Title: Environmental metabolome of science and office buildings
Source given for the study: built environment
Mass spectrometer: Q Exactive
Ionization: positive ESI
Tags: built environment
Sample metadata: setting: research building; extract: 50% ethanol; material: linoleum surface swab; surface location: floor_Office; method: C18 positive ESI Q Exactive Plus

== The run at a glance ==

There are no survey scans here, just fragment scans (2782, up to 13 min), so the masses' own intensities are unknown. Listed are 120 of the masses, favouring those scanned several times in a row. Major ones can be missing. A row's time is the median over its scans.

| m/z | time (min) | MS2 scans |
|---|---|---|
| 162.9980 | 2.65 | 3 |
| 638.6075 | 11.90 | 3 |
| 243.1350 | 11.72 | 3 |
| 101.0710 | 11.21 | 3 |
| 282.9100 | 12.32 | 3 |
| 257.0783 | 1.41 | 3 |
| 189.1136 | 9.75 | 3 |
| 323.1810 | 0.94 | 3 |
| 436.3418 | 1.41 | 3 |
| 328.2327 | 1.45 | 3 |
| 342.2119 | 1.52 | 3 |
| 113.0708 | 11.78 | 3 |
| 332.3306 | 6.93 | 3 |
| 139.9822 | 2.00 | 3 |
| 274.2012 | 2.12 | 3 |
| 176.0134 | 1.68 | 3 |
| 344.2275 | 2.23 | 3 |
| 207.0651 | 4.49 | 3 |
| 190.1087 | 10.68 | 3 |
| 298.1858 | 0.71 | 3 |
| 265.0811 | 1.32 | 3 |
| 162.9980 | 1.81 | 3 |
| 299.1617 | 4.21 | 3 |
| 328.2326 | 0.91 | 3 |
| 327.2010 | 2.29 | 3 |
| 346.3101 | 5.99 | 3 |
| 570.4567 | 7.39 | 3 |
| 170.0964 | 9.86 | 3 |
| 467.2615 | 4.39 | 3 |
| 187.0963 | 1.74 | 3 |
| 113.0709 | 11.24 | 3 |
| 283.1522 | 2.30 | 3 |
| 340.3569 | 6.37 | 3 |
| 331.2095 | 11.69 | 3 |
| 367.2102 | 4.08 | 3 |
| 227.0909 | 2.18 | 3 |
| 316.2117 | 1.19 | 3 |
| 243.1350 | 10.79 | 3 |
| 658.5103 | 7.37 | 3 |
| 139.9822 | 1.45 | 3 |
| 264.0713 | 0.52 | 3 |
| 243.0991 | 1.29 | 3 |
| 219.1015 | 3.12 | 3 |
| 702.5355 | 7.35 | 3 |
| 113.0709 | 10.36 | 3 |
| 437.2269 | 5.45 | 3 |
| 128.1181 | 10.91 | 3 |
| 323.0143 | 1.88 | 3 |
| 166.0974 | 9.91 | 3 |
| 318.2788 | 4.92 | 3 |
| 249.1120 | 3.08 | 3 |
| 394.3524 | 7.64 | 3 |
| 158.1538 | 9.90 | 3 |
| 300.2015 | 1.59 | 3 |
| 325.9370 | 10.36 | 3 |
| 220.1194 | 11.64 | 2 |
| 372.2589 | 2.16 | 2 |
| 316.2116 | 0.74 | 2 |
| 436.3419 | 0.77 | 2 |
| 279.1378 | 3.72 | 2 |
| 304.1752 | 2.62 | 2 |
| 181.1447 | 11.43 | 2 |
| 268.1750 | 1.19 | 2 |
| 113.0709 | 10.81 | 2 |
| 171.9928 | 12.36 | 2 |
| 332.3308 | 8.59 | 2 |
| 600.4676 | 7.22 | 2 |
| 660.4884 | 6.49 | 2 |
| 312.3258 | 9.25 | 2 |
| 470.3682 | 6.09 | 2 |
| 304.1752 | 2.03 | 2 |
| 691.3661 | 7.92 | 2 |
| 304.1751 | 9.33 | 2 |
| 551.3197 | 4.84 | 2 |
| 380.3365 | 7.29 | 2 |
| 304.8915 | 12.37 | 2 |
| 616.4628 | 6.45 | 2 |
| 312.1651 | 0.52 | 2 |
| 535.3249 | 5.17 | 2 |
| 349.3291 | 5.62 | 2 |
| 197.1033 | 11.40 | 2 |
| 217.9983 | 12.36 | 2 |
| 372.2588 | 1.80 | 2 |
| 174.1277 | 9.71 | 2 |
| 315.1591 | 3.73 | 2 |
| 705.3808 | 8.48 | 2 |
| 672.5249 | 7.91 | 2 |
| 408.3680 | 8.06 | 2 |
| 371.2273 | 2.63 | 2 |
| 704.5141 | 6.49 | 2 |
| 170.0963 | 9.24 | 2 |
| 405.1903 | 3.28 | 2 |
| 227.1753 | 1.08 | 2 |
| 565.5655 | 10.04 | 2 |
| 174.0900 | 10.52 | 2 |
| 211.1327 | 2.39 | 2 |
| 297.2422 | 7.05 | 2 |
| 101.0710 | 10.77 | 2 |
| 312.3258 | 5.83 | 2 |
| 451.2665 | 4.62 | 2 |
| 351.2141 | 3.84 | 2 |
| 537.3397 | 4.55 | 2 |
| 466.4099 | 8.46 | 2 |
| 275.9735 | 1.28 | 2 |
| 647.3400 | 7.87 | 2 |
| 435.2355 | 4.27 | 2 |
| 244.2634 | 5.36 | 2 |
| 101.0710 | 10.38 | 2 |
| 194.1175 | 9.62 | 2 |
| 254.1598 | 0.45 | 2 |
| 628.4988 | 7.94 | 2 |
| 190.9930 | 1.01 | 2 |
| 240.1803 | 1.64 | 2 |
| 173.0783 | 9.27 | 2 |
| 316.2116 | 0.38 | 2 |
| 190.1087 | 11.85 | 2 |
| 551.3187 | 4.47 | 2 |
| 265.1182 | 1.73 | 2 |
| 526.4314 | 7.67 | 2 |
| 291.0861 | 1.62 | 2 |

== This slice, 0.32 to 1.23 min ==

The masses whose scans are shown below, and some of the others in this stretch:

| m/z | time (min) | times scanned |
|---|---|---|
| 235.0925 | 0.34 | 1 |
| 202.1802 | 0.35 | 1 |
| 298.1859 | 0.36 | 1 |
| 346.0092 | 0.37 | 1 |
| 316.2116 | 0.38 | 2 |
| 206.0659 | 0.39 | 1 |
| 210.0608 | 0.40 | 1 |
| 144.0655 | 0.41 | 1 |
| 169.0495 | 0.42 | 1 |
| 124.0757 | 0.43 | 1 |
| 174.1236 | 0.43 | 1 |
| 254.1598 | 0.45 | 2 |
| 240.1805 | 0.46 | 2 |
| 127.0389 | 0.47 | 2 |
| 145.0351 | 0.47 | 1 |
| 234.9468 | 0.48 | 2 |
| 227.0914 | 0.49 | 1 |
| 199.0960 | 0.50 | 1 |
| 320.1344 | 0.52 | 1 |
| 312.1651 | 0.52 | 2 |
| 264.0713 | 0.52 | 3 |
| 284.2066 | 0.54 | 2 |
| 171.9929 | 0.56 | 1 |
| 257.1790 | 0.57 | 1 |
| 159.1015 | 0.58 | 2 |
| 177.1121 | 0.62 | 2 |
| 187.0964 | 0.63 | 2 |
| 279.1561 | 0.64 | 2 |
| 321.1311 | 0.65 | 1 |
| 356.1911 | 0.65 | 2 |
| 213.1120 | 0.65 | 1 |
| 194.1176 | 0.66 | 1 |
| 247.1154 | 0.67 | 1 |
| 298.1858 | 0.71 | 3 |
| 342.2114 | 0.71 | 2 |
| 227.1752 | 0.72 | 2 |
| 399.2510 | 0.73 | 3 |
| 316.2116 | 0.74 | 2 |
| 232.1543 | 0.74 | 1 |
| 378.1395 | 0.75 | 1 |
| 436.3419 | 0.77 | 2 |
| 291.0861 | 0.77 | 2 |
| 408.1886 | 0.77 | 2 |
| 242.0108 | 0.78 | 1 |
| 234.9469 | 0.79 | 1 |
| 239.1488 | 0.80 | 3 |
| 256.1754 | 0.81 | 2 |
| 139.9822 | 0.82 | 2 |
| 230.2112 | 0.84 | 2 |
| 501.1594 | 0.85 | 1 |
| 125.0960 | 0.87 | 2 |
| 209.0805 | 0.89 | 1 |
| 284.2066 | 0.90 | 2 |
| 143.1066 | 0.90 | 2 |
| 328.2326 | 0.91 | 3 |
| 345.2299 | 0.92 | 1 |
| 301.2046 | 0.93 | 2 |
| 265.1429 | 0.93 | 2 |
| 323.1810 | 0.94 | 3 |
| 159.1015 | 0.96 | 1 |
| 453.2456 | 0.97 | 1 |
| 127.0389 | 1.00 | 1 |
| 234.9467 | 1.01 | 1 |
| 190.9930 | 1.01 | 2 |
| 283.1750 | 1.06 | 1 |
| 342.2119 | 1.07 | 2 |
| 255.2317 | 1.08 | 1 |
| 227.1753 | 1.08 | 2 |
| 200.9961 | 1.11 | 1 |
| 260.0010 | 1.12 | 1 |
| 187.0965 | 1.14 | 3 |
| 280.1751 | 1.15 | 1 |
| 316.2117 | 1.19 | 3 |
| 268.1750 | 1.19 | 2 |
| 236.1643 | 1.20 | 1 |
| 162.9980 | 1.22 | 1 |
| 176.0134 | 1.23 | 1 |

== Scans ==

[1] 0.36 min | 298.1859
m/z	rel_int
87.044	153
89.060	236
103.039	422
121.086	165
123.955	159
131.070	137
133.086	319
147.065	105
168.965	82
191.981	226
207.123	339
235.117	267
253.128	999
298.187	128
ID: Likely formula C12H24O7 ([M+NH4]+, ion C12H28NO7+). Class: Carboxylic acids and derivatives.
Chance of each structure for C12H24O7 [M+NH4]+:
- CCOC(=O)COCCOCCOCCOCCO (48%)
- something else (52%)
Annotated peaks:
- m/z 87.044 C4H7O2+
- m/z 89.060 C4H9O2+
- m/z 103.039 C4H7O3+
- m/z 121.086 C5H13O3+ loss of C7H15NO4
- m/z 131.070 C6H11O3+
- m/z 133.086 C6H13O3+ loss of C6H15NO4
- m/z 147.065 C6H11O4+
- m/z 207.123 C9H19O5+ loss of C3H9NO2
- m/z 235.117 C10H19O6+
- m/z 253.128 C10H21O7+ loss of C2H7N
- m/z 298.187 C12H28NO7+ precursor

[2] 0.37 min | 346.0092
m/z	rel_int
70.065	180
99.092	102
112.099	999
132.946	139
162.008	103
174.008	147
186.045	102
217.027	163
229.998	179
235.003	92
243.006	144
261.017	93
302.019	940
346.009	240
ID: Probably not a sample metabolite as such: iron adduct ion, FeC10H14N2O8+.

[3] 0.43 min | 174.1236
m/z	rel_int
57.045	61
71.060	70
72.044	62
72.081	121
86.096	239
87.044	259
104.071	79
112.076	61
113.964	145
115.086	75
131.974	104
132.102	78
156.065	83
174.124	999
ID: Best ion formula, uncertain: C7H16N3O2+.
Annotated peaks:
- m/z 57.045 C2H5N2+ loss of C5H11NO2
- m/z 71.060 C3H7N2+ loss of C4H9NO2
- m/z 72.044 C3H6NO+ loss of C4H10N2O
- m/z 72.081 C4H10N+ loss of C3H6N2O2
- m/z 86.096 C5H12N+ loss of C2H4N2O2
- m/z 87.044 C4H7O2+ loss of C3H9N3
- m/z 104.071 C4H10NO2+ loss of C3H6N2
- m/z 112.076 C6H10NO+ loss of CH6N2O
- m/z 115.086 C5H11N2O+ loss of C2H5NO
- m/z 132.102 C6H14NO2+ loss of CH2N2
- m/z 174.124 C7H16N3O2+ precursor

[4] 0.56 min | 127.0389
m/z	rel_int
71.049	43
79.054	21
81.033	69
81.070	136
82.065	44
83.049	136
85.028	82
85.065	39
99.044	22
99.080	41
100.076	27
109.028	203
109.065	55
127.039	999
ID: Composition C6H7O3+; not identified further.
Annotated peaks:
- m/z 71.049 C4H7O+ loss of C2O2
- m/z 81.033 C5H5O+ loss of CH2O2
- m/z 83.049 C5H7O+ loss of CO2
- m/z 85.028 C4H5O2+ loss of C2H2O
- m/z 99.044 C5H7O2+ loss of CO
- m/z 109.028 C6H5O2+ loss of H2O
- m/z 127.039 C6H7O3+ precursor

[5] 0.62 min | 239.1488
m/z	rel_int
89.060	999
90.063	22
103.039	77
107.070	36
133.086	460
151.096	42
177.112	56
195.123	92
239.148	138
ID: Composition C10H23O6+; not identified further. May be an in-source fragment.
Annotated peaks:
- m/z 89.060 C4H9O2+ loss of C6H14O4
- m/z 103.039 C4H7O3+
- m/z 133.086 C6H13O3+ loss of C4H10O3
- m/z 151.096 C6H15O4+ loss of C4H8O2
- m/z 177.112 C8H17O4+ loss of C2H6O2
- m/z 195.123 C8H19O5+ loss of C2H4O
- m/z 239.148 C10H23O6+ precursor

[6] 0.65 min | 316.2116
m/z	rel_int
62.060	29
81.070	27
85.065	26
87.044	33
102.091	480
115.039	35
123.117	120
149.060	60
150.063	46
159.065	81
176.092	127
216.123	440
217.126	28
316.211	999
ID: Likely formula C16H29NO5 ([M+H]+, ion C16H30NO5+).
Chance of each structure for C16H29NO5 [M+H]+:
- COC(=O)CCC(=O)OCCN1C(C)(C)CC(O)CC1(C)C (49%)
- C=C(CC(=O)OC)OOCCN1C(C)(C)CC(O)CC1(C)C (6%)
- COC(=O)CCC(=O)OCCN1C(C)(C)CCC(O)C1(C)C (3%)
- something else (42%)
Annotated peaks:
- m/z 62.060 C2H8NO+
- m/z 81.070 C6H9+
- m/z 85.065 C5H9O+
- m/z 87.044 C4H7O2+
- m/z 102.091 C5H12NO+
- m/z 115.039 C5H7O3+
- m/z 123.117 C9H15+ loss of C7H15NO5
- m/z 149.060 C9H9O2+
- m/z 159.065 C7H11O4+ loss of C9H19NO
- m/z 176.092 C7H14NO4+ loss of C9H16O
- m/z 216.123 C10H18NO4+ loss of C6H12O
- m/z 316.211 C16H30NO5+ precursor

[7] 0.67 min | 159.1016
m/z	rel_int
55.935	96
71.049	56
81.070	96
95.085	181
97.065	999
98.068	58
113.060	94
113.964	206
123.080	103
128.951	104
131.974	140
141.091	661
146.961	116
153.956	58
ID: Likely formula C8H14O3 ([M+H]+, ion C8H15O3+).
Annotated peaks:
- m/z 71.049 C4H7O+ loss of C4H8O2
- m/z 81.070 C6H9+ loss of C2H6O3
- m/z 95.085 C7H11+ loss of CH2O2 + H2O
- m/z 97.065 C6H9O+ loss of C2H6O2
- m/z 113.060 C6H9O2+ loss of C2H6O
- m/z 123.080 C8H11O+ loss of 2 H2O
- m/z 141.091 C8H13O2+ loss of H2O

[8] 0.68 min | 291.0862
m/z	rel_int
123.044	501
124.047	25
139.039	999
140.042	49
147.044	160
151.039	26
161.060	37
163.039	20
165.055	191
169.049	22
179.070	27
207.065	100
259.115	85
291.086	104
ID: Neutral formula C15H14O6 ([M+H]+); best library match epicatechin, SMILES Oc1cc(O)c2c(c1)OC(c1ccc(O)c(O)c1)C(O)C2. Ambiguous: 3`,4,4`,5,7-Pentahydroxyflavan (Oc1cc(O)c2c(c1)OC(c1ccc(O)c(O)c1)CC2O) fits too.
Annotated peaks:
- m/z 123.044 C7H7O2+ loss of C8H8O4
- m/z 139.039 C7H7O3+ loss of C8H8O3
- m/z 147.044 C9H7O2+ loss of C6H8O4
- m/z 151.039 C8H7O3+ loss of C7H8O3
- m/z 161.060 C10H9O2+ loss of C5H6O4
- m/z 163.039 C9H7O3+ loss of C6H8O3
- m/z 165.055 C9H9O3+ loss of C6H6O3
- m/z 169.049 C8H9O4+ loss of C7H6O2
- m/z 179.070 C10H11O3+ loss of C5H4O3
- m/z 207.065 C11H11O4+ loss of C4H4O2
- m/z 291.086 C15H15O6+ precursor

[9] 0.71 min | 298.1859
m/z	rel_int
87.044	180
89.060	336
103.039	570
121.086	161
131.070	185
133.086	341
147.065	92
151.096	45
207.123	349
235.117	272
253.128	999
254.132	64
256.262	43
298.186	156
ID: Likely formula C12H24O7 ([M+NH4]+, ion C12H28NO7+).
Chance of each structure for C12H24O7 [M+NH4]+:
- CCOC(=O)COCCOCCOCCOCCO (48%)
- something else (52%)
Annotated peaks:
- m/z 87.044 C4H7O2+
- m/z 89.060 C4H9O2+
- m/z 103.039 C4H7O3+
- m/z 121.086 C5H13O3+ loss of C7H15NO4
- m/z 131.070 C6H11O3+
- m/z 133.086 C6H13O3+ loss of C6H15NO4
- m/z 147.065 C6H11O4+
- m/z 151.096 C6H15O4+ loss of C6H13NO3
- m/z 207.123 C9H19O5+ loss of C3H9NO2
- m/z 235.117 C10H19O6+
- m/z 253.128 C10H21O7+ loss of C2H7N
- m/z 298.186 C12H28NO7+ precursor

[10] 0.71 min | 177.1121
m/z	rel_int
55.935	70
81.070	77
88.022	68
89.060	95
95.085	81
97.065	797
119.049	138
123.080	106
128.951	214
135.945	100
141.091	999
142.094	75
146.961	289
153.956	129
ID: Likely formula C8H16O4 ([M+H]+, ion C8H17O4+).
Chance of each structure for C8H16O4 [M+H]+:
- CC(O)C1(O)CCC(O)OC1C (in silico) (18%)
- 2,3-Dihydropyrenophorolic acid, CC(O)CCC(O)CCC(=O)O (4%)
- something else (78%)
Annotated peaks:
- m/z 81.070 C6H9+
- m/z 89.060 C4H9O2+ loss of C4H8O2
- m/z 95.085 C7H11+
- m/z 97.065 C6H9O+
- m/z 123.080 C8H11O+ loss of 3 H2O
- m/z 141.091 C8H13O2+ loss of 2 H2O

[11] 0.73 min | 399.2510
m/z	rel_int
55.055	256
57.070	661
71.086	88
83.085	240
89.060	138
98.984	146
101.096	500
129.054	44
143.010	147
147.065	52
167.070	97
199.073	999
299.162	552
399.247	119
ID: Tri(butoxyethyl)phosphate, CCCCOCCOP(=O)(OCCOCCCC)OCCOCCCC or a close isomer (C18H39O7P, [M+H]+).
Chance of each structure for C18H39O7P [M+H]+:
- Tri(butoxyethyl)phosphate, CCCCOCCOP(=O)(OCCOCCCC)OCCOCCCC (47%)
- something else (53%)
Annotated peaks:
- m/z 55.055 C4H7+
- m/z 57.070 C4H9+
- m/z 71.086 C5H11+
- m/z 83.085 C6H11+
- m/z 89.060 C4H9O2+
- m/z 98.984 H4O4P+
- m/z 101.096 C6H13O+
- m/z 129.054 C6H9O3+
- m/z 143.010 C2H8O5P+
- m/z 147.065 C6H11O4+
- m/z 167.070 C9H11O3+
- m/z 199.073 C6H16O5P+
- m/z 299.162 C12H28O6P+ loss of C6H12O
- m/z 399.247 C18H40O7P+ precursor

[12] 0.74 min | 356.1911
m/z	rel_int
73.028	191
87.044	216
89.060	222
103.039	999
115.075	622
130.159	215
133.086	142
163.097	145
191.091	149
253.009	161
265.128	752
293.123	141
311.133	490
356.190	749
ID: Composition C14H30NO9+; not identified further.
Annotated peaks:
- m/z 73.028 C3H5O2+
- m/z 87.044 C4H7O2+
- m/z 89.060 C4H9O2+
- m/z 103.039 C4H7O3+
- m/z 115.075 C6H11O2+
- m/z 133.086 C6H13O3+
- m/z 163.097 C7H15O4+ loss of C7H15NO5
- m/z 191.091 C8H15O5+ loss of C6H15NO4
- m/z 265.128 C11H21O7+ loss of C3H9NO2
- m/z 293.123 C12H21O8+
- m/z 311.133 C12H23O9+ loss of C2H7N
- m/z 356.190 C14H30NO9+ precursor

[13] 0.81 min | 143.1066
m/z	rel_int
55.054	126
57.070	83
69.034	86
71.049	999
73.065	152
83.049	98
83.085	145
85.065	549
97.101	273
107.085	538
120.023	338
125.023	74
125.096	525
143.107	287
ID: Composition C8H15O2+; not identified further.
Annotated peaks:
- m/z 55.054 C4H7+ loss of C4H8O2
- m/z 57.070 C4H9+ loss of C4H6O2
- m/z 69.034 C4H5O+ loss of C4H10O
- m/z 71.049 C4H7O+ loss of C4H8O
- m/z 73.065 C4H9O+ loss of C4H6O
- m/z 83.049 C5H7O+ loss of C3H8O
- m/z 83.085 C6H11+ loss of C2H4O2
- m/z 85.065 C5H9O+ loss of C3H6O
- m/z 97.101 C7H13+ loss of CH2O2
- m/z 107.085 C8H11+ loss of 2 H2O
- m/z 125.096 C8H13O+ loss of H2O
- m/z 143.107 C8H15O2+ precursor

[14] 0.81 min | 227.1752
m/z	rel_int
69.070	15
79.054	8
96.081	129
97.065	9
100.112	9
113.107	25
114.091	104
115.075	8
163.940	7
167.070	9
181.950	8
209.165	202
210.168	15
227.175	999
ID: Composition C12H23N2O2+; not identified further.
Annotated peaks:
- m/z 69.070 C5H9+ loss of C7H14N2O2
- m/z 79.054 C6H7+ loss of C6H16N2O2
- m/z 96.081 C6H10N+ loss of C6H13NO2
- m/z 97.065 C6H9O+ loss of C6H14N2O
- m/z 100.112 C6H14N+ loss of C6H9NO2
- m/z 113.107 C6H13N2+ loss of C6H10O2
- m/z 114.091 C6H12NO+ loss of C6H11NO
- m/z 209.165 C12H21N2O+ loss of H2O
- m/z 227.175 C12H23N2O2+ precursor

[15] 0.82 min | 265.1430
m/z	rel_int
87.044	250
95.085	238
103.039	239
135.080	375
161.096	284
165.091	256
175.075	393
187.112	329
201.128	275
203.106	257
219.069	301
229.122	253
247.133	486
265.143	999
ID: Composition C15H21O4+; not identified further.
Annotated peaks:
- m/z 87.044 C4H7O2+ loss of C11H14O2
- m/z 95.085 C7H11+ loss of C8H10O4
- m/z 103.039 C4H7O3+ loss of C11H14O
- m/z 135.080 C9H11O+ loss of C6H10O3
- m/z 161.096 C11H13O+ loss of C4H8O3
- m/z 165.091 C10H13O2+ loss of C5H8O2
- m/z 175.075 C11H11O2+ loss of C4H10O2
- m/z 187.112 C13H15O+ loss of C2H6O3
- m/z 201.128 C14H17O+ loss of CH2O2 + H2O
- m/z 203.106 C13H15O2+ loss of C2H6O2
- m/z 229.122 C15H17O2+ loss of 2 H2O
- m/z 247.133 C15H19O3+ loss of H2O
- m/z 265.143 C15H21O4+ precursor

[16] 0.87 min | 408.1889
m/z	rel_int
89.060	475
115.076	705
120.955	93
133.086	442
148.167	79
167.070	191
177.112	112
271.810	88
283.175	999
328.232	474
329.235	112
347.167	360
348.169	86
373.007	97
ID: Neutral losses: SO3 to 328.232. By mass alone: 133.086 C6H13O3+, 115.076 C6H11O2+, 89.060 C4H9O2+.

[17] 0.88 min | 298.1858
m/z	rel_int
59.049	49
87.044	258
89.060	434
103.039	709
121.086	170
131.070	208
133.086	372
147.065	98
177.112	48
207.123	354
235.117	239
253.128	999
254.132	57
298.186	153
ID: Likely formula C12H24O7 ([M+NH4]+, ion C12H28NO7+).
Chance of each structure for C12H24O7 [M+NH4]+:
- CCOC(=O)COCCOCCOCCOCCO (48%)
- something else (52%)
Annotated peaks:
- m/z 59.049 C3H7O+
- m/z 87.044 C4H7O2+
- m/z 89.060 C4H9O2+
- m/z 103.039 C4H7O3+
- m/z 121.086 C5H13O3+ loss of C7H15NO4
- m/z 131.070 C6H11O3+
- m/z 133.086 C6H13O3+ loss of C6H15NO4
- m/z 147.065 C6H11O4+
- m/z 177.112 C8H17O4+ loss of C4H11NO3
- m/z 207.123 C9H19O5+ loss of C3H9NO2
- m/z 235.117 C10H19O6+
- m/z 253.128 C10H21O7+ loss of C2H7N
- m/z 298.186 C12H28NO7+ precursor

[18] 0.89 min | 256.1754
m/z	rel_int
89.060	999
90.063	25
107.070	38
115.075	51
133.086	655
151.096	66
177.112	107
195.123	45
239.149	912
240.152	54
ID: pentaethylene glycol, OCCOCCOCCOCCOCCO; C10H22O6, [M+NH4]+. No standard was run.
Chance of each structure for C10H22O6 [M+NH4]+:
- pentaethylene glycol, OCCOCCOCCOCCOCCO (91%)
- something else (9%)
Annotated peaks:
- m/z 89.060 C4H9O2+ (piece *CCOCCO)
- m/z 115.075 C6H11O2+
- m/z 133.086 C6H13O3+ (piece *CCOCCOCCO)
- m/z 151.096 C6H15O4+ (piece *OCCOCCOCCO)
- m/z 177.112 C8H17O4+ (piece *CCOCCOCCOCCO)
- m/z 195.123 C8H19O5+ (piece *OCCOCCOCCOCCO)
- m/z 239.149 C10H23O6+ loss of NH3

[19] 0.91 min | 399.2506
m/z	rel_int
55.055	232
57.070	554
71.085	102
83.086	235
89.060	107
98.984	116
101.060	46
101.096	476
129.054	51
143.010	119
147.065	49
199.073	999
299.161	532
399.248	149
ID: Tri(butoxyethyl)phosphate, CCCCOCCOP(=O)(OCCOCCCC)OCCOCCCC or a close isomer (C18H39O7P, [M+H]+).
Chance of each structure for C18H39O7P [M+H]+:
- Tri(butoxyethyl)phosphate, CCCCOCCOP(=O)(OCCOCCCC)OCCOCCCC (47%)
- something else (53%)
Annotated peaks:
- m/z 55.055 C4H7+
- m/z 57.070 C4H9+
- m/z 71.085 C5H11+
- m/z 83.086 C6H11+
- m/z 89.060 C4H9O2+
- m/z 98.984 H4O4P+
- m/z 101.060 C5H9O2+
- m/z 101.096 C6H13O+
- m/z 129.054 C6H9O3+
- m/z 143.010 C2H8O5P+
- m/z 147.065 C6H11O4+
- m/z 199.073 C6H16O5P+
- m/z 299.161 C12H28O6P+ loss of C6H12O
- m/z 399.248 C18H40O7P+ precursor

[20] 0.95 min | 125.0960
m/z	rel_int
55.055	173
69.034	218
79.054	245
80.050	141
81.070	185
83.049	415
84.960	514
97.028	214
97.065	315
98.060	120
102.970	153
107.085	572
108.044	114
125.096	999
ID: Composition C8H13O+; not identified further. May be an in-source fragment.
Annotated peaks:
- m/z 55.055 C4H7+ loss of C4H6O
- m/z 69.034 C4H5O+ loss of C4H8
- m/z 79.054 C6H7+ loss of C2H6O
- m/z 81.070 C6H9+ loss of C2H4O
- m/z 83.049 C5H7O+ loss of C3H6
- m/z 97.065 C6H9O+ loss of C2H4
- m/z 107.085 C8H11+ loss of H2O
- m/z 125.096 C8H13O+ precursor

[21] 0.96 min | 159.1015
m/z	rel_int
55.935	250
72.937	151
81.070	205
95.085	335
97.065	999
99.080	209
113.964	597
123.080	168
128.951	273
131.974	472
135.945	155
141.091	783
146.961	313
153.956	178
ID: Likely formula C8H14O3 ([M+H]+, ion C8H15O3+).
Annotated peaks:
- m/z 81.070 C6H9+ loss of C2H6O3
- m/z 95.085 C7H11+ loss of CH2O2 + H2O
- m/z 97.065 C6H9O+ loss of C2H6O2
- m/z 99.080 C6H11O+ loss of C2H4O2
- m/z 123.080 C8H11O+ loss of 2 H2O
- m/z 141.091 C8H13O2+ loss of H2O

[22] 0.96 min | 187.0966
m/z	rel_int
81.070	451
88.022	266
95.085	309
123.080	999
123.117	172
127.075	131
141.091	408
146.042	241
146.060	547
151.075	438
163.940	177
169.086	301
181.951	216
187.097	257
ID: Likely formula C9H14O4 ([M+H]+, ion C9H15O4+).
Annotated peaks:
- m/z 81.070 C6H9+ loss of C3H6O4
- m/z 95.085 C7H11+ loss of C2H4O4
- m/z 123.080 C8H11O+ loss of CH2O2 + H2O
- m/z 127.075 C7H11O2+ loss of C2H4O2
- m/z 141.091 C8H13O2+ loss of CH2O2
- m/z 151.075 C9H11O2+ loss of 2 H2O
- m/z 169.086 C9H13O3+ loss of H2O
- m/z 187.097 C9H15O4+ precursor

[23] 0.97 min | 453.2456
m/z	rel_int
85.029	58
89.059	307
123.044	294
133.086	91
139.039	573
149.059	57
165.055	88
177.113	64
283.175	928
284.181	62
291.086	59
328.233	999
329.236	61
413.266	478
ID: By mass alone: 139.039 C7H7O3+, 133.086 C6H13O3+, 123.044 C7H7O2+, 89.059 C4H9O2+, 85.029 C4H5O2+.

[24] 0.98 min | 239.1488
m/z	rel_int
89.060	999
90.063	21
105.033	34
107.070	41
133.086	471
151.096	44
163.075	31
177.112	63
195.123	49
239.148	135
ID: Composition C10H23O6+; not identified further. Class: Organooxygen compounds. May be an in-source fragment.
Annotated peaks:
- m/z 89.060 C4H9O2+ loss of C6H14O4
- m/z 107.070 C4H11O3+ loss of C6H12O3
- m/z 133.086 C6H13O3+ loss of C4H10O3
- m/z 151.096 C6H15O4+ loss of C4H8O2
- m/z 177.112 C8H17O4+ loss of C2H6O2
- m/z 195.123 C8H19O5+ loss of C2H4O
- m/z 239.148 C10H23O6+ precursor

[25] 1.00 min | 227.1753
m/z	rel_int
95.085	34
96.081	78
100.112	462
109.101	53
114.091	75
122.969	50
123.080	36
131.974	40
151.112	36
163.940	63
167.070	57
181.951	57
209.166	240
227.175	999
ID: Composition C12H23N2O2+; not identified further.
Chance of each structure for C12H22N2O2 [M+H]+:
- 1,8-diazacyclotetradecane-2,7-dione, O=C1CCCCC(=O)NCCCCCCN1 (11%)
- something else (89%)
Annotated peaks:
- m/z 95.085 C7H11+ loss of C5H12N2O2
- m/z 96.081 C6H10N+ loss of C6H13NO2
- m/z 100.112 C6H14N+ loss of C6H9NO2
- m/z 109.101 C8H13+ loss of C4H10N2O2
- m/z 114.091 C6H12NO+ loss of C6H11NO
- m/z 123.080 C8H11O+ loss of C4H12N2O
- m/z 151.112 C10H15O+ loss of C2H8N2O
- m/z 227.175 C12H23N2O2+ precursor

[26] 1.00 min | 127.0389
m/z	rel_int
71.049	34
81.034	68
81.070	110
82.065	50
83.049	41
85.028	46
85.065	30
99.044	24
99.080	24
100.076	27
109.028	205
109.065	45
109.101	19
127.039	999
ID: Composition C6H7O3+; not identified further.
Annotated peaks:
- m/z 71.049 C4H7O+ loss of C2O2
- m/z 81.034 C5H5O+ loss of CH2O2
- m/z 83.049 C5H7O+ loss of CO2
- m/z 85.028 C4H5O2+ loss of C2H2O
- m/z 99.044 C5H7O2+ loss of CO
- m/z 109.028 C6H5O2+ loss of H2O
- m/z 127.039 C6H7O3+ precursor

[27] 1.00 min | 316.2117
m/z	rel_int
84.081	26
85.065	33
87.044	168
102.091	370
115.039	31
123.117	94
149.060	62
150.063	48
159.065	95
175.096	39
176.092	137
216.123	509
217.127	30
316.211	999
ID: Likely formula C16H29NO5 ([M+H]+, ion C16H30NO5+).
Chance of each structure for C16H29NO5 [M+H]+:
- COC(=O)CCC(=O)OCCN1C(C)(C)CC(O)CC1(C)C (49%)
- C=C(CC(=O)OC)OOCCN1C(C)(C)CC(O)CC1(C)C (6%)
- COC(=O)CCC(=O)OCCN1C(C)(C)CCC(O)C1(C)C (3%)
- something else (42%)
Annotated peaks:
- m/z 84.081 C5H10N+
- m/z 85.065 C5H9O+
- m/z 87.044 C4H7O2+
- m/z 102.091 C5H12NO+
- m/z 115.039 C5H7O3+
- m/z 123.117 C9H15+ loss of C7H15NO5
- m/z 149.060 C9H9O2+
- m/z 159.065 C7H11O4+ loss of C9H19NO
- m/z 175.096 C8H15O4+ loss of C8H15NO
- m/z 176.092 C7H14NO4+ loss of C9H16O
- m/z 216.123 C10H18NO4+ loss of C6H12O
- m/z 316.211 C16H30NO5+ precursor

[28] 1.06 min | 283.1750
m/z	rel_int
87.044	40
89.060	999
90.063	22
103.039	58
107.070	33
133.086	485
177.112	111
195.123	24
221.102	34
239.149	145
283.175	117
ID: Putatively Hexaethylene glycol (C12H26O7, [M+H]+): OCCOCCOCCOCCOCCOCCO.
Annotated peaks:
- m/z 87.044 C4H7O2+
- m/z 89.060 C4H9O2+ (piece *CCOCCO)
- m/z 133.086 C6H13O3+ (piece *CCOCCOCCO)
- m/z 177.112 C8H17O4+ (piece *CCOCCOCCOCCO)
- m/z 195.123 C8H19O5+ (piece *OCCOCCOCCOCCO)
- m/z 239.149 C10H23O6+ loss of C2H4O
- m/z 283.175 C12H27O7+ precursor

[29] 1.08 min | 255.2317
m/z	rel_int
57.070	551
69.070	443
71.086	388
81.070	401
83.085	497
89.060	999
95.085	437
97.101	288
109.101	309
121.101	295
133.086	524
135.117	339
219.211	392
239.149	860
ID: Composition C16H31O2+; not identified further.
Annotated peaks:
- m/z 57.070 C4H9+ loss of C12H22O2
- m/z 69.070 C5H9+ loss of C11H22O2
- m/z 71.086 C5H11+ loss of C11H20O2
- m/z 81.070 C6H9+ loss of C10H22O2
- m/z 83.085 C6H11+ loss of C10H20O2
- m/z 95.085 C7H11+ loss of C9H20O2
- m/z 97.101 C7H13+ loss of C9H18O2
- m/z 109.101 C8H13+ loss of C8H18O2
- m/z 121.101 C9H13+
- m/z 135.117 C10H15+
- m/z 219.211 C16H27+ loss of 2 H2O

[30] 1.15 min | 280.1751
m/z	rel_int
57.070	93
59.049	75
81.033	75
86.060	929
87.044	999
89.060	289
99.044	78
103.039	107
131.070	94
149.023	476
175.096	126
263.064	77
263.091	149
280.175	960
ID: Composition C12H26NO6+; not identified further. This ion alone may not settle the call.
Annotated peaks:
- m/z 57.070 C4H9+
- m/z 59.049 C3H7O+
- m/z 81.033 C5H5O+
- m/z 86.060 C4H8NO+ loss of C8H18O5
- m/z 87.044 C4H7O2+ loss of C8H19NO4
- m/z 89.060 C4H9O2+ loss of C8H17NO4
- m/z 99.044 C5H7O2+
- m/z 103.039 C4H7O3+ loss of C8H19NO3
- m/z 131.070 C6H11O3+ loss of C6H15NO3
- m/z 175.096 C8H15O4+ loss of C4H11NO2
- m/z 280.175 C12H26NO6+ precursor

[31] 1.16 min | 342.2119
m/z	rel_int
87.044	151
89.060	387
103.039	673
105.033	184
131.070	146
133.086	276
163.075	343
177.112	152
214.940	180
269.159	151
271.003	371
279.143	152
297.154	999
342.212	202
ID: Likely formula C14H28O8 ([M+NH4]+, ion C14H32NO8+).
Annotated peaks:
- m/z 87.044 C4H7O2+
- m/z 89.060 C4H9O2+
- m/z 103.039 C4H7O3+
- m/z 105.033 C7H5O+
- m/z 131.070 C6H11O3+
- m/z 133.086 C6H13O3+
- m/z 163.075 C10H11O2+
- m/z 177.112 C8H17O4+ loss of C6H15NO4
- m/z 269.159 C11H25O7+ loss of C3H7NO
- m/z 279.143 C12H23O7+
- m/z 297.154 C12H25O8+ loss of C2H7N
- m/z 342.212 C14H32NO8+ precursor

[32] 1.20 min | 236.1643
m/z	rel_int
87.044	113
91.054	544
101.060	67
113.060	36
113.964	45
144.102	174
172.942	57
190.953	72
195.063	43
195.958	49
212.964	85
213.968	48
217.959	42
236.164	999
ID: Composition C14H22NO2+; not identified further.
Annotated peaks:
- m/z 87.044 C4H7O2+ loss of C10H15N
- m/z 91.054 C7H7+ loss of C7H15NO2
- m/z 101.060 C5H9O2+ loss of C9H13N
- m/z 113.060 C6H9O2+ loss of C8H13N
- m/z 144.102 C7H14NO2+ loss of C7H8
- m/z 236.164 C14H22NO2+ precursor

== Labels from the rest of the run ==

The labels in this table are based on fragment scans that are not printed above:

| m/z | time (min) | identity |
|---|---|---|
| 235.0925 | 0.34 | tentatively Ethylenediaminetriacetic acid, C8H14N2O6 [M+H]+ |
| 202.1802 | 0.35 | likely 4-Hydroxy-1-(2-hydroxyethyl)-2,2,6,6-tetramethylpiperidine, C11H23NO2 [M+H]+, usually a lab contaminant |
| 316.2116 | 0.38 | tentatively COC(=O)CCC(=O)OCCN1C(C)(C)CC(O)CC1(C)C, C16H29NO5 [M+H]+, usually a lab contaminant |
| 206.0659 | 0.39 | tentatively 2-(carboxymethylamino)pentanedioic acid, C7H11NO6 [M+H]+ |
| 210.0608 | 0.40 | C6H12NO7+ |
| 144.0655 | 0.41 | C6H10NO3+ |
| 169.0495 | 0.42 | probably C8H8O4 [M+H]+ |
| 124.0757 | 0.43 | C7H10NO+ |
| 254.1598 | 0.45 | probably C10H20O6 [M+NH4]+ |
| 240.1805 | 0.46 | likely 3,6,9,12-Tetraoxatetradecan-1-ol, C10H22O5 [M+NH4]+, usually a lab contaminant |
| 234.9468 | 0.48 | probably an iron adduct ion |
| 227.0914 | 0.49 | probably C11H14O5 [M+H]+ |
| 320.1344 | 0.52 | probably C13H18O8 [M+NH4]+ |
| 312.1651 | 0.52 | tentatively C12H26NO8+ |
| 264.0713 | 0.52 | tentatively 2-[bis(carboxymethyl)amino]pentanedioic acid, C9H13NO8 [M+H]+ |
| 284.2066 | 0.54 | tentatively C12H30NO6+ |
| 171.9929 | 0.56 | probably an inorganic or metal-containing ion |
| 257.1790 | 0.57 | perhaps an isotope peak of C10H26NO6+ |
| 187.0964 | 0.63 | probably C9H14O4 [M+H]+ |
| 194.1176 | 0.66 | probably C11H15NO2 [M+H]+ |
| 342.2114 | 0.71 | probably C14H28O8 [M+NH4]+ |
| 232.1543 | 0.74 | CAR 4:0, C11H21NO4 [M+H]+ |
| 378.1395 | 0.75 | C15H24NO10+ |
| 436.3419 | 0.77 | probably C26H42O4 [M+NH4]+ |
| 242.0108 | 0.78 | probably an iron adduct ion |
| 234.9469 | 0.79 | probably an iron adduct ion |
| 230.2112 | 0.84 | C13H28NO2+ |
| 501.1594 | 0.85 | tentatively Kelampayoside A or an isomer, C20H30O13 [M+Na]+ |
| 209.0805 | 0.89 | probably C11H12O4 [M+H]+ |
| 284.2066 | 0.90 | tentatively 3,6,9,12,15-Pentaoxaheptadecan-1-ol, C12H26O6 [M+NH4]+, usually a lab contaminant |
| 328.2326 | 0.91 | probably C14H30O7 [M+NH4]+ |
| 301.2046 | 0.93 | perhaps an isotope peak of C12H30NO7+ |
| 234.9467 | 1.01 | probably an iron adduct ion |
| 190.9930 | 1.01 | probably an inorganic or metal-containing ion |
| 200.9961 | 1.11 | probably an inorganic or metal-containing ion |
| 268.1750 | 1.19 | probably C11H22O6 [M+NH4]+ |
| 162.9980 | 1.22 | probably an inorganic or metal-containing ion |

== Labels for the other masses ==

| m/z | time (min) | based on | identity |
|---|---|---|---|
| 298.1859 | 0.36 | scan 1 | probably C12H24O7 [M+NH4]+ |
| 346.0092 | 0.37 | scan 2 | probably an iron adduct ion |
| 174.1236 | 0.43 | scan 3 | tentatively C7H16N3O2+ |
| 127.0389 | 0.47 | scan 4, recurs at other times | C6H7O3+ (perhaps background, or a peak's tail) |
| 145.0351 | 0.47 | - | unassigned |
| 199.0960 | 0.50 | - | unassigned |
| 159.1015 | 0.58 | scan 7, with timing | probably [M+H-H2O]+ of the molecule that gives 177.1121 (C8H16O4) |
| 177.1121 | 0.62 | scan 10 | probably C8H16O4 [M+H]+ |
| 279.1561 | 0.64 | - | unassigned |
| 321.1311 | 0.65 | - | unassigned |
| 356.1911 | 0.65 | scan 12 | C14H30NO9+ |
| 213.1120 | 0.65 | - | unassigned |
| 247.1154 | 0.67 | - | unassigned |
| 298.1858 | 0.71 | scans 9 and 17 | probably C12H24O7 [M+NH4]+ |
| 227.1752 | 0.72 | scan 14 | C12H23N2O2+ |
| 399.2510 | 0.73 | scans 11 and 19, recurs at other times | Tri(butoxyethyl)phosphate or an isomer, C18H39O7P [M+H]+, usually a lab contaminant (perhaps background, or a peak's tail) |
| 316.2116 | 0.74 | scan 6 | probably C16H29NO5 [M+H]+ |
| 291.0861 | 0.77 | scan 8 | putatively epicatechin or an isomer, C15H14O6 [M+H]+ |
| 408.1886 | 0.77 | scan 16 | unassigned |
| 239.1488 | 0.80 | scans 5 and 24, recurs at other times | C10H23O6+ (perhaps background, or a peak's tail) |
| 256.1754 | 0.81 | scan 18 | pentaethylene glycol, C10H22O6 [M+NH4]+, usually a lab contaminant |
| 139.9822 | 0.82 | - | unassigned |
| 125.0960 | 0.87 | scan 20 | C8H13O+ |
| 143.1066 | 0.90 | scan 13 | C8H15O2+ |
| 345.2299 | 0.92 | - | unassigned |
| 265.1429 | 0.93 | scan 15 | C15H21O4+ |
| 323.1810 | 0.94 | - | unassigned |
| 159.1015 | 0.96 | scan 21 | probably C8H14O3 [M+H]+ |
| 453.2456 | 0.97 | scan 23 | unassigned |
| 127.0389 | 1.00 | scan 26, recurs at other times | C6H7O3+ (perhaps background, or a peak's tail) |
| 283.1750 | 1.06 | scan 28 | putatively Hexaethylene glycol, C12H26O7 [M+H]+, usually a lab contaminant |
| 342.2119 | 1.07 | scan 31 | probably C14H28O8 [M+NH4]+ |
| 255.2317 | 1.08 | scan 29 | C16H31O2+ |
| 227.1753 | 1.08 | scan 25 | C12H23N2O2+ |
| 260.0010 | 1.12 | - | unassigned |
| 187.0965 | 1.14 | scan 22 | probably C9H14O4 [M+H]+ |
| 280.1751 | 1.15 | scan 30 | probably C12H26NO6+ |
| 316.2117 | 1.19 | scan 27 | probably C16H29NO5 [M+H]+ |
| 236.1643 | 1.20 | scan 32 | C14H22NO2+ |
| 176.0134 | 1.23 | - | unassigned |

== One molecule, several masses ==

- At 0.62 min, 2 masses probably come from one molecule, C8H16O4: 177.1121 [M+H]+ and 159.1015 [M+H-H2O]+.